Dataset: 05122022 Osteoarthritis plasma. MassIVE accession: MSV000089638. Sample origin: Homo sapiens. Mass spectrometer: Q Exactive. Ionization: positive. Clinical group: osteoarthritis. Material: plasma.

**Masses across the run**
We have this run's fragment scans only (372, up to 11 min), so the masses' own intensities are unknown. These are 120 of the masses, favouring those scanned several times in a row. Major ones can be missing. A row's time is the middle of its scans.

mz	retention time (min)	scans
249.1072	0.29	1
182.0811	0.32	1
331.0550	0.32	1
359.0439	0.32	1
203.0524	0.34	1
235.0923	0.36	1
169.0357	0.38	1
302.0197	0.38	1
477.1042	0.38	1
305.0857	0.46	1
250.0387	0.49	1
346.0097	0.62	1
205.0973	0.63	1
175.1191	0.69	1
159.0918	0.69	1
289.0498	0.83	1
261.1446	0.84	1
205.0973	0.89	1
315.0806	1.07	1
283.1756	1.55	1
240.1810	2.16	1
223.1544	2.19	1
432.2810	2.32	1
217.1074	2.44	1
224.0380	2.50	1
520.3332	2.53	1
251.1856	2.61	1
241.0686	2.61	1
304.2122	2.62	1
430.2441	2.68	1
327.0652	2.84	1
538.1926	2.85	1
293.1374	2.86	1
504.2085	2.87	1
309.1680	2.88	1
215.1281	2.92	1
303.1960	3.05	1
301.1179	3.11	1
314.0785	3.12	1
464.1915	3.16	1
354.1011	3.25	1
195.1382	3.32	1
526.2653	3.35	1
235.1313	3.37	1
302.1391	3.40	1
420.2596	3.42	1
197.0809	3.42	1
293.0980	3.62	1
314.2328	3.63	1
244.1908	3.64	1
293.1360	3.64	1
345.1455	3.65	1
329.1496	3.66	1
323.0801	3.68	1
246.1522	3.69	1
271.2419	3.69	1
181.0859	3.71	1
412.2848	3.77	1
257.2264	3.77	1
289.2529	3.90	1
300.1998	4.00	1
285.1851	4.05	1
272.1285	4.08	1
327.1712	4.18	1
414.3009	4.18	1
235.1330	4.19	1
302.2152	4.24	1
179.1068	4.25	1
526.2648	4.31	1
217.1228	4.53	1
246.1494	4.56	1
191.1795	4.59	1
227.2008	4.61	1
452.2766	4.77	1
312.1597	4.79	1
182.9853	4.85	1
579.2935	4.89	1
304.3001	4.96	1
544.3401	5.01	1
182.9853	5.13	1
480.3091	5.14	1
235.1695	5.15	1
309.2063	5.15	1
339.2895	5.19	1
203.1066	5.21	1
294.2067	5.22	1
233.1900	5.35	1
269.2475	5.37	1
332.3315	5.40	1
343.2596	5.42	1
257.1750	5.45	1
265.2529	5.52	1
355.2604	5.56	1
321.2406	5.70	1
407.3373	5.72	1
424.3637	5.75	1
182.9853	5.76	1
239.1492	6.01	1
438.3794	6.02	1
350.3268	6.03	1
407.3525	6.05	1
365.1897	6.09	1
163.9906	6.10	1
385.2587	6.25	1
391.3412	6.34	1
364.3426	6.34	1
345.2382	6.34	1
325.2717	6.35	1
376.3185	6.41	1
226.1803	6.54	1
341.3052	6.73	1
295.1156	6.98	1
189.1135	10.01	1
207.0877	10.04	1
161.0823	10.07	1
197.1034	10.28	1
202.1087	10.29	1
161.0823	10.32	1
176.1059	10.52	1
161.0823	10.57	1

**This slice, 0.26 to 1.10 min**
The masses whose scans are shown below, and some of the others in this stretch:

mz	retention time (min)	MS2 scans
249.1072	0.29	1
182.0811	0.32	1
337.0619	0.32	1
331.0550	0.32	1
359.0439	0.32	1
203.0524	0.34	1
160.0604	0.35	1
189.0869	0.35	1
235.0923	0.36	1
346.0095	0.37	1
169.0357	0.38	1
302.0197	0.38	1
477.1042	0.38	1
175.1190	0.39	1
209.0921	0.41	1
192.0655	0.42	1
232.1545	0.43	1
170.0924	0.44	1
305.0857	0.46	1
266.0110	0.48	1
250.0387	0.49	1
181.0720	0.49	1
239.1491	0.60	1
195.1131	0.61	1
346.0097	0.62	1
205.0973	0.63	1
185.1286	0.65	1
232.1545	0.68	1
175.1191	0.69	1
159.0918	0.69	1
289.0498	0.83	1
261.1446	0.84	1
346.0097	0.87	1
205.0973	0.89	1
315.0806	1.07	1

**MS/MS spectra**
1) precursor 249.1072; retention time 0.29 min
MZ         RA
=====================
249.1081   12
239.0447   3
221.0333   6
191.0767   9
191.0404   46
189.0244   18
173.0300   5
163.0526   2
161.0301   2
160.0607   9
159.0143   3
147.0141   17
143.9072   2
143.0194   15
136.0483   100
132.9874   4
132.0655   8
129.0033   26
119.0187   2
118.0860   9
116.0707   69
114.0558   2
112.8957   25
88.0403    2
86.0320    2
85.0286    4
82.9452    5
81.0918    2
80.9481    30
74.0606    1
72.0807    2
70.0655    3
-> By mass alone: 160.0607 C6H10NO4+, 132.0655 C5H10NO3+, 118.0860 C5H12NO2+, 116.0707 C5H10NO2+. No confident formula. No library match.

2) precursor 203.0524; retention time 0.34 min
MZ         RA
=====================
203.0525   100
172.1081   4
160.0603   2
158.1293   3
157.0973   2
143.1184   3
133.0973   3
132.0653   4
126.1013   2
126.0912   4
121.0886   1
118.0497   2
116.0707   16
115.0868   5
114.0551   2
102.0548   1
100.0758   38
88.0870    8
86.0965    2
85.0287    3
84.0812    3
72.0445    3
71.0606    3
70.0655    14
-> By mass alone: 72.0445 C3H6NO+, 71.0606 C3H7N2+. No confident formula. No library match.

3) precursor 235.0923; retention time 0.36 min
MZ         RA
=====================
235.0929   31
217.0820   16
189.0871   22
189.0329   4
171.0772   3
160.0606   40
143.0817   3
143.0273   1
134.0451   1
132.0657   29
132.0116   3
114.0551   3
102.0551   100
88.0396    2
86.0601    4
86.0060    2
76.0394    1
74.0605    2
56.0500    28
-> Likely Ethylenediaminetriacetic acid, O=C(O)CNCCN(CC(=O)O)CC(=O)O (C8H14N2O6, [M+H]+).
Peak assignments: 235.0929 C8H15N2O6+ precursor; 217.0820 C8H13N2O5+ (H2O lost); 189.0871 C7H13N2O4+ (CH2O2 lost); 160.0606 C6H10NO4+ (C2H5NO2 lost); 132.0657 C5H10NO3+; 102.0551 C4H8NO2+; 56.0500 C3H6N+
Possible structures for C8H14N2O6 [M+H]+ (probability): Ethylenediaminetriacetic acid, O=C(O)CNCCN(CC(=O)O)CC(=O)O: 71%; none of these: 29%

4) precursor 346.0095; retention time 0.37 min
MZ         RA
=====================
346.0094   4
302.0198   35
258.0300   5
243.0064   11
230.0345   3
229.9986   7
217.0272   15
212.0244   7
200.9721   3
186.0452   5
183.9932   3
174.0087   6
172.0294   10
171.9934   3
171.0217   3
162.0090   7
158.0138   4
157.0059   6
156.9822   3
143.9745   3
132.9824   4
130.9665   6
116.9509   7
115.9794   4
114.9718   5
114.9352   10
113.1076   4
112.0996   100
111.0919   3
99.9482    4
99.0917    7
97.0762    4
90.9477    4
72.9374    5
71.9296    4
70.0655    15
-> Losses from the precursor: CO2 to 302.0198. By mass alone: 99.0917 C5H11N2+, 70.0655 C4H8N+. No confident formula. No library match.

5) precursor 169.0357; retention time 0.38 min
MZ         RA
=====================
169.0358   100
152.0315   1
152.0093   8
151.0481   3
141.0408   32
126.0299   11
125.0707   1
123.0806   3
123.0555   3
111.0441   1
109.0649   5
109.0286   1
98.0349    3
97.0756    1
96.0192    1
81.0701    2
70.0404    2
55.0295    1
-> [M+H]+ of C5H4N4O3. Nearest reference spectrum Uric acid, O=c1[nH]c(=O)c2[nH]c(=O)[nH]c2[nH]1; the fit is partial, so an isomer is as likely.
Peak assignments: 169.0358 C5H5N4O3+ precursor; 141.0408 C4H5N4O2+ (CO lost); 126.0299 C4H4N3O2+ (HNCO lost); 98.0349 C3H4N3O+ (C2HNO2 lost); 96.0192 C3H2N3O+ (C2H3NO2 lost); 55.0295 C2H3N2+

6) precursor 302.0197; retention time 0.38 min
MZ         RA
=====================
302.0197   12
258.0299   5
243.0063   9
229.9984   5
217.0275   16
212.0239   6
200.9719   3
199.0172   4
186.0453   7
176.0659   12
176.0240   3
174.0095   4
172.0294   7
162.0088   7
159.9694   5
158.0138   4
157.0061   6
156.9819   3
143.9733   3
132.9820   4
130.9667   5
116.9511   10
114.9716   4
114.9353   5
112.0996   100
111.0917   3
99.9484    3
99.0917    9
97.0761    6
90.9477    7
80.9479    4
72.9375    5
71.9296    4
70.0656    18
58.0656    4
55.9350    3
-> By mass alone: 99.0917 C5H11N2+, 97.0761 C5H9N2+, 70.0656 C4H8N+. Commonly read as 70.0656 (proline immonium), though other structures fit. No confident formula. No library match.

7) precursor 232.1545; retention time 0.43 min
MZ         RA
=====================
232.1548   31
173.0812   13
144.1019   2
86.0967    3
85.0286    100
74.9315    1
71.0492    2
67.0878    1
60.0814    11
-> Lipid CAR 4:0 (C11H22NO4, [M]+), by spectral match. The spectrum gives chain length, not branching or attachment site.
Peak assignments: 232.1548 C11H22NO4+ precursor; 173.0812 C8H13O4+ (C3H9N lost); 144.1019 C7H14NO2+ (C4H8O2 lost); 85.0286 C4H5O2+; 71.0492 C4H7O+; 60.0814 C3H10N+

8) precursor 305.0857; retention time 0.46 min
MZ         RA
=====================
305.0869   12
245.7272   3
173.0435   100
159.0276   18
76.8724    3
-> Ion formula probably C11H14N4NaO5+.
Peak assignments: 305.0869 C11H14N4NaO5+ precursor; 173.0435 C6H6N4NaO+; 159.0276 C5H4N4NaO+

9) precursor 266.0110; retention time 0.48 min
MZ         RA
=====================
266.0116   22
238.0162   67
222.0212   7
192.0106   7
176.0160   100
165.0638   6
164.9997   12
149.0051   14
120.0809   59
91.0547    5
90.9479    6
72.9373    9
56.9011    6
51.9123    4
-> Reads as iron adduct ion (FeC10H12NO4+).

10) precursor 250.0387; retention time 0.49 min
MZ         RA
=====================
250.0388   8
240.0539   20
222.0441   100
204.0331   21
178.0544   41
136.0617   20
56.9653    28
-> Reads as calcium adduct ion (CaC10H12NO4+).

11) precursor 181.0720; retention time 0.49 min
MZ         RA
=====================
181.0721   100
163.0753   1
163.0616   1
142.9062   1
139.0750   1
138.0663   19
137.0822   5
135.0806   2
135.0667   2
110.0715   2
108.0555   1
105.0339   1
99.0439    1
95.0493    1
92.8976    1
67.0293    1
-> Formula C7H8N4O2, ion [M+H]+. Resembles Theobromine (Cn1cnc2c1c(=O)[nH]c(=O)n2C) but not peak for peak; possibly an isomer.
Peak assignments: 181.0721 C7H9N4O2+ precursor; 163.0616 C7H7N4O+ (H2O lost); 138.0663 C6H8N3O+ (HNCO lost); 137.0822 C6H9N4+ (CO2 lost); 135.0667 C6H7N4+ (CH2O2 lost); 110.0715 C5H8N3+ (C2HNO2 lost); 108.0555 C5H6N3+ (C2H3NO2 lost); 67.0293 C3H3N2+

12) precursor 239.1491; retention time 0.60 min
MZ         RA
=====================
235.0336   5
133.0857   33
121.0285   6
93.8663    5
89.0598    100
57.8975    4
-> Likely pentaethylene glycol, OCCOCCOCCOCCOCCO (C10H22O6, [M+H]+).
Peak assignments: 133.0857 C6H13O3+; 89.0598 C4H9O2+
Possible structures for C10H22O6 [M+H]+ (probability): pentaethylene glycol, OCCOCCOCCOCCOCCO: 71%; none of these: 29%

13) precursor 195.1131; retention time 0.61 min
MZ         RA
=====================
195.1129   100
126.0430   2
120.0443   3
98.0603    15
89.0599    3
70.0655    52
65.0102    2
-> Ion formula C10H15N2O2+; adduct and structure open.
Peak assignments: 195.1129 C10H15N2O2+ precursor; 120.0443 C7H6NO+ (C3H9NO lost); 98.0603 C5H8NO+ (C5H7NO lost); 70.0655 C4H8N+

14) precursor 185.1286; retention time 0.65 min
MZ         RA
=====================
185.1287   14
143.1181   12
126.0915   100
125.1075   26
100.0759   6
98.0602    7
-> Likely N-[3-(2-oxopyrrolidin-1-yl)propyl]acetamide, CC(=O)NCCCN1CCCC1=O (C9H16N2O2, [M+H]+).
Peak assignments: 185.1287 C9H17N2O2+ precursor; 143.1181 C7H15N2O+ (C2H2O lost); 126.0915 C7H12NO+ (C2H5NO lost); 125.1075 C7H13N2+ (C2H4O2 lost); 100.0759 C5H10NO+ (C4H7NO lost); 98.0602 C5H8NO+ (C4H9NO lost)
Possible structures for C9H16N2O2 [M+H]+ (probability): N-[3-(2-oxopyrrolidin-1-yl)propyl]acetamide, CC(=O)NCCCN1CCCC1=O: 76%; none of these: 24%

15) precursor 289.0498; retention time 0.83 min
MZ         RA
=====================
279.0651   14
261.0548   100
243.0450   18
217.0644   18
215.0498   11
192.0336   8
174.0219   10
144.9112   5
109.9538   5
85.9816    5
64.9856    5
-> Losses from the precursor: CO to 261.0548, CH2O2 to 243.0450, C2H2O3 to 215.0498. No confident formula. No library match.

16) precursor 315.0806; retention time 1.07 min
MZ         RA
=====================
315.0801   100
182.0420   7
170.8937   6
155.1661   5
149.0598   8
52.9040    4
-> Likely EDTA, O=C(O)CN(CCN(CC(=O)O)CC(=O)O)CC(=O)O (C10H16N2O8, [M+Na]+). A better scan would help confirm this.
Peak assignments: 315.0801 C10H16N2NaO8+ precursor; 182.0420 C6H9NNaO4+; 149.0598 C9H9O2+
Possible structures for C10H16N2O8 [M+Na]+ (probability): EDTA, O=C(O)CN(CCN(CC(=O)O)CC(=O)O)CC(=O)O: 87%; none of these: 13%

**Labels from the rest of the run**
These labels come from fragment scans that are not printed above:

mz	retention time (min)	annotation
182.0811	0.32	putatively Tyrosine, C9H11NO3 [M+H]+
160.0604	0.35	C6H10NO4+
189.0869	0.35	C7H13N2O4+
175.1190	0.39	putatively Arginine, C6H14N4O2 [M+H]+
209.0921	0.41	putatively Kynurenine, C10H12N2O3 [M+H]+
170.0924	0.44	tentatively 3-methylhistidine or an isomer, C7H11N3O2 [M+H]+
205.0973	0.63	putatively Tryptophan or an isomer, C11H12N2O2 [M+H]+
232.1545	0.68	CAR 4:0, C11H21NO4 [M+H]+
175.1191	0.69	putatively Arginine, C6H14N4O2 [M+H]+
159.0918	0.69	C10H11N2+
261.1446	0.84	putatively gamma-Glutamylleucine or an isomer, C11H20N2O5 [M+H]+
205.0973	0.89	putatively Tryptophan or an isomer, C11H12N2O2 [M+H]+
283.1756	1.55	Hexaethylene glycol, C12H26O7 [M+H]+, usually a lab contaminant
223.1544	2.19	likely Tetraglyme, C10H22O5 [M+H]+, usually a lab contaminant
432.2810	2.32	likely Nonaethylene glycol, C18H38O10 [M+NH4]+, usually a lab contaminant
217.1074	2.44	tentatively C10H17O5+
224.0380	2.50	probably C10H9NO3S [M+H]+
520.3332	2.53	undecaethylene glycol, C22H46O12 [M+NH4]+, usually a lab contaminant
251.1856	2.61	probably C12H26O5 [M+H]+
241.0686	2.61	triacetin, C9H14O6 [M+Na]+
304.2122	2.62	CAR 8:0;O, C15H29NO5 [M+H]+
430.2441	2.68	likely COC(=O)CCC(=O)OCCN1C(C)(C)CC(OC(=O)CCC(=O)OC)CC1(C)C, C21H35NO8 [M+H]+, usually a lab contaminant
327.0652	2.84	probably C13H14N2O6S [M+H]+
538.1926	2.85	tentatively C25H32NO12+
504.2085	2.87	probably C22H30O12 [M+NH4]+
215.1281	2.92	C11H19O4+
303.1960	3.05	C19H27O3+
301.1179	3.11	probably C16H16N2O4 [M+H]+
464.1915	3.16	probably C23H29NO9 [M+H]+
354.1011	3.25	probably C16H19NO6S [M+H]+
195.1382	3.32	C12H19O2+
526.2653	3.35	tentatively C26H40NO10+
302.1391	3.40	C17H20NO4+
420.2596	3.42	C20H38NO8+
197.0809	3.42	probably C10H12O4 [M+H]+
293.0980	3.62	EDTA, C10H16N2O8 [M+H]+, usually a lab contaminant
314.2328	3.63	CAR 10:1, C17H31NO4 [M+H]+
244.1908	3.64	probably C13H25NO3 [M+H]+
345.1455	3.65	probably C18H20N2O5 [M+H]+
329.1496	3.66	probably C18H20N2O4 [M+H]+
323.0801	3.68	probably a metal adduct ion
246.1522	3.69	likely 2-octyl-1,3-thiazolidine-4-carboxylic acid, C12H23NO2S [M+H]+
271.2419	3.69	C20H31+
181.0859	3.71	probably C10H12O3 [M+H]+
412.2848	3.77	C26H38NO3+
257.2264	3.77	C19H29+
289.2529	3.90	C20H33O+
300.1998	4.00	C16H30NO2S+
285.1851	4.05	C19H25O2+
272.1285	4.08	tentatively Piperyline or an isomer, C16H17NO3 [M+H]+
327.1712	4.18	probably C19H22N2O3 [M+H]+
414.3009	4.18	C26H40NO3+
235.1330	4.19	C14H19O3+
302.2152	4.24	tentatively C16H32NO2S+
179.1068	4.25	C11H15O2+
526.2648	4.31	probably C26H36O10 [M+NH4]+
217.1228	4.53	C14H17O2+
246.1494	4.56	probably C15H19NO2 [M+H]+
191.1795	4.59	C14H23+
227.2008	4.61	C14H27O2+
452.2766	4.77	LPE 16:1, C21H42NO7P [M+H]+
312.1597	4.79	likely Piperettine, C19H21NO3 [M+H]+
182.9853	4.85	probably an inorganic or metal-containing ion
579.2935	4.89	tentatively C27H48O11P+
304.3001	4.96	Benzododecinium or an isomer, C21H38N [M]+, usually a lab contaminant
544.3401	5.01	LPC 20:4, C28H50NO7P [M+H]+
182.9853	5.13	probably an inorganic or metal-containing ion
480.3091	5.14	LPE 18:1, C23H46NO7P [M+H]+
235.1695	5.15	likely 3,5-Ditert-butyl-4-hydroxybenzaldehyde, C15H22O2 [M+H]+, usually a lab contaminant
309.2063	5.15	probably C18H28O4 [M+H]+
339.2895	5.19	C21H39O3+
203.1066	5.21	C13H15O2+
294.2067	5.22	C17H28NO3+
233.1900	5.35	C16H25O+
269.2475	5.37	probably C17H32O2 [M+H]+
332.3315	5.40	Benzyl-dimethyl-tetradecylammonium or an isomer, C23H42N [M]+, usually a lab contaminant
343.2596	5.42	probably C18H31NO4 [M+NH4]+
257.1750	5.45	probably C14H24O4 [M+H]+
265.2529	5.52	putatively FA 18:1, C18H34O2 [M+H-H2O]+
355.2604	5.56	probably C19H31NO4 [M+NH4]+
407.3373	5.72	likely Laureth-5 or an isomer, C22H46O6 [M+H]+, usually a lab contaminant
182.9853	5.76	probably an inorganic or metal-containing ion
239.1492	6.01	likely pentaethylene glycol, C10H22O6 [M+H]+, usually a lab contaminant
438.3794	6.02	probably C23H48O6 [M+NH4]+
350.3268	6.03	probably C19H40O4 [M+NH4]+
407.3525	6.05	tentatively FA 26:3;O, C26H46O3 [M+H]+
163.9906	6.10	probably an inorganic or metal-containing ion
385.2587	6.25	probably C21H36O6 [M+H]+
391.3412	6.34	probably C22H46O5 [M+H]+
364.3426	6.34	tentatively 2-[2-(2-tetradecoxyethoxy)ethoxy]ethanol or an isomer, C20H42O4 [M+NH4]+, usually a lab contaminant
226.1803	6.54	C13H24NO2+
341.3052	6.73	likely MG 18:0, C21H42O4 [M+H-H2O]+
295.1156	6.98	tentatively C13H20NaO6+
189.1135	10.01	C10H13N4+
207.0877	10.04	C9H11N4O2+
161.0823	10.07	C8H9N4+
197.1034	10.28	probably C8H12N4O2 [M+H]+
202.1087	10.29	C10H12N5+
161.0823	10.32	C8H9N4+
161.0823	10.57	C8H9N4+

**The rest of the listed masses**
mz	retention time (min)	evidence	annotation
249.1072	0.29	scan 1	not assigned
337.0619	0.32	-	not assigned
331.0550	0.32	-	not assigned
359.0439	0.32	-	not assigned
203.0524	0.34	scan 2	not assigned
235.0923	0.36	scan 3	likely Ethylenediaminetriacetic acid, C8H14N2O6 [M+H]+
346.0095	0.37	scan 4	not assigned
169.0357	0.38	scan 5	tentatively Uric acid or an isomer, C5H4N4O3 [M+H]+
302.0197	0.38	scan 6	not assigned
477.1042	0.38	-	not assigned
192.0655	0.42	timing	probably [M+H-NH3]+ of the molecule that gives 209.0921 (putatively Kynurenine)
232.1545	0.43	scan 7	putatively CAR 4:0, C11H22NO4 [M]+
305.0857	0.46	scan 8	tentatively C11H14N4NaO5+
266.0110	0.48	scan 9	probably an iron adduct ion
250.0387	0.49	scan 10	probably a calcium adduct ion
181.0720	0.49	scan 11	tentatively Theobromine or an isomer, C7H8N4O2 [M+H]+
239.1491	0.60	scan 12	likely pentaethylene glycol, C10H22O6 [M+H]+, usually a lab contaminant
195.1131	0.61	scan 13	C10H15N2O2+
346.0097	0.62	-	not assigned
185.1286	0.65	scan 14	likely N-[3-(2-oxopyrrolidin-1-yl)propyl]acetamide, C9H16N2O2 [M+H]+
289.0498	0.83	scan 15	not assigned
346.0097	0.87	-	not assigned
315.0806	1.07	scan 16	likely EDTA, C10H16N2O8 [M+Na]+, usually a lab contaminant
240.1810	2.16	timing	probably [M+NH4]+ of the molecule that gives 223.1544 (likely Tetraglyme), usually a lab contaminant
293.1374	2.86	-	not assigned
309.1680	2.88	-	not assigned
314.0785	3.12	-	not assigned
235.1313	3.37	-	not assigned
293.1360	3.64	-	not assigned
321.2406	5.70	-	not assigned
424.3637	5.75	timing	probably [M+NH4]+ of the molecule that gives 407.3373 (likely Laureth-5 or an isomer), usually a lab contaminant
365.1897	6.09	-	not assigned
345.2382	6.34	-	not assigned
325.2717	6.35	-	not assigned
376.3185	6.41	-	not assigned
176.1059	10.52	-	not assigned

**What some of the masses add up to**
- At 0.41 min, 2 masses probably come from one molecule, putatively Kynurenine (C10H12N2O3): 209.0921 [M+H]+ and 192.0655 [M+H-NH3]+.
- At 2.19 min, 2 masses probably come from one molecule, likely Tetraglyme (C10H22O5), usually a lab contaminant: 223.1544 [M+H]+ and 240.1810 [M+NH4]+.
- At 5.72 min, 2 masses probably come from one molecule, likely Laureth-5 or an isomer (C22H46O6), usually a lab contaminant: 407.3373 [M+H]+ and 424.3637 [M+NH4]+.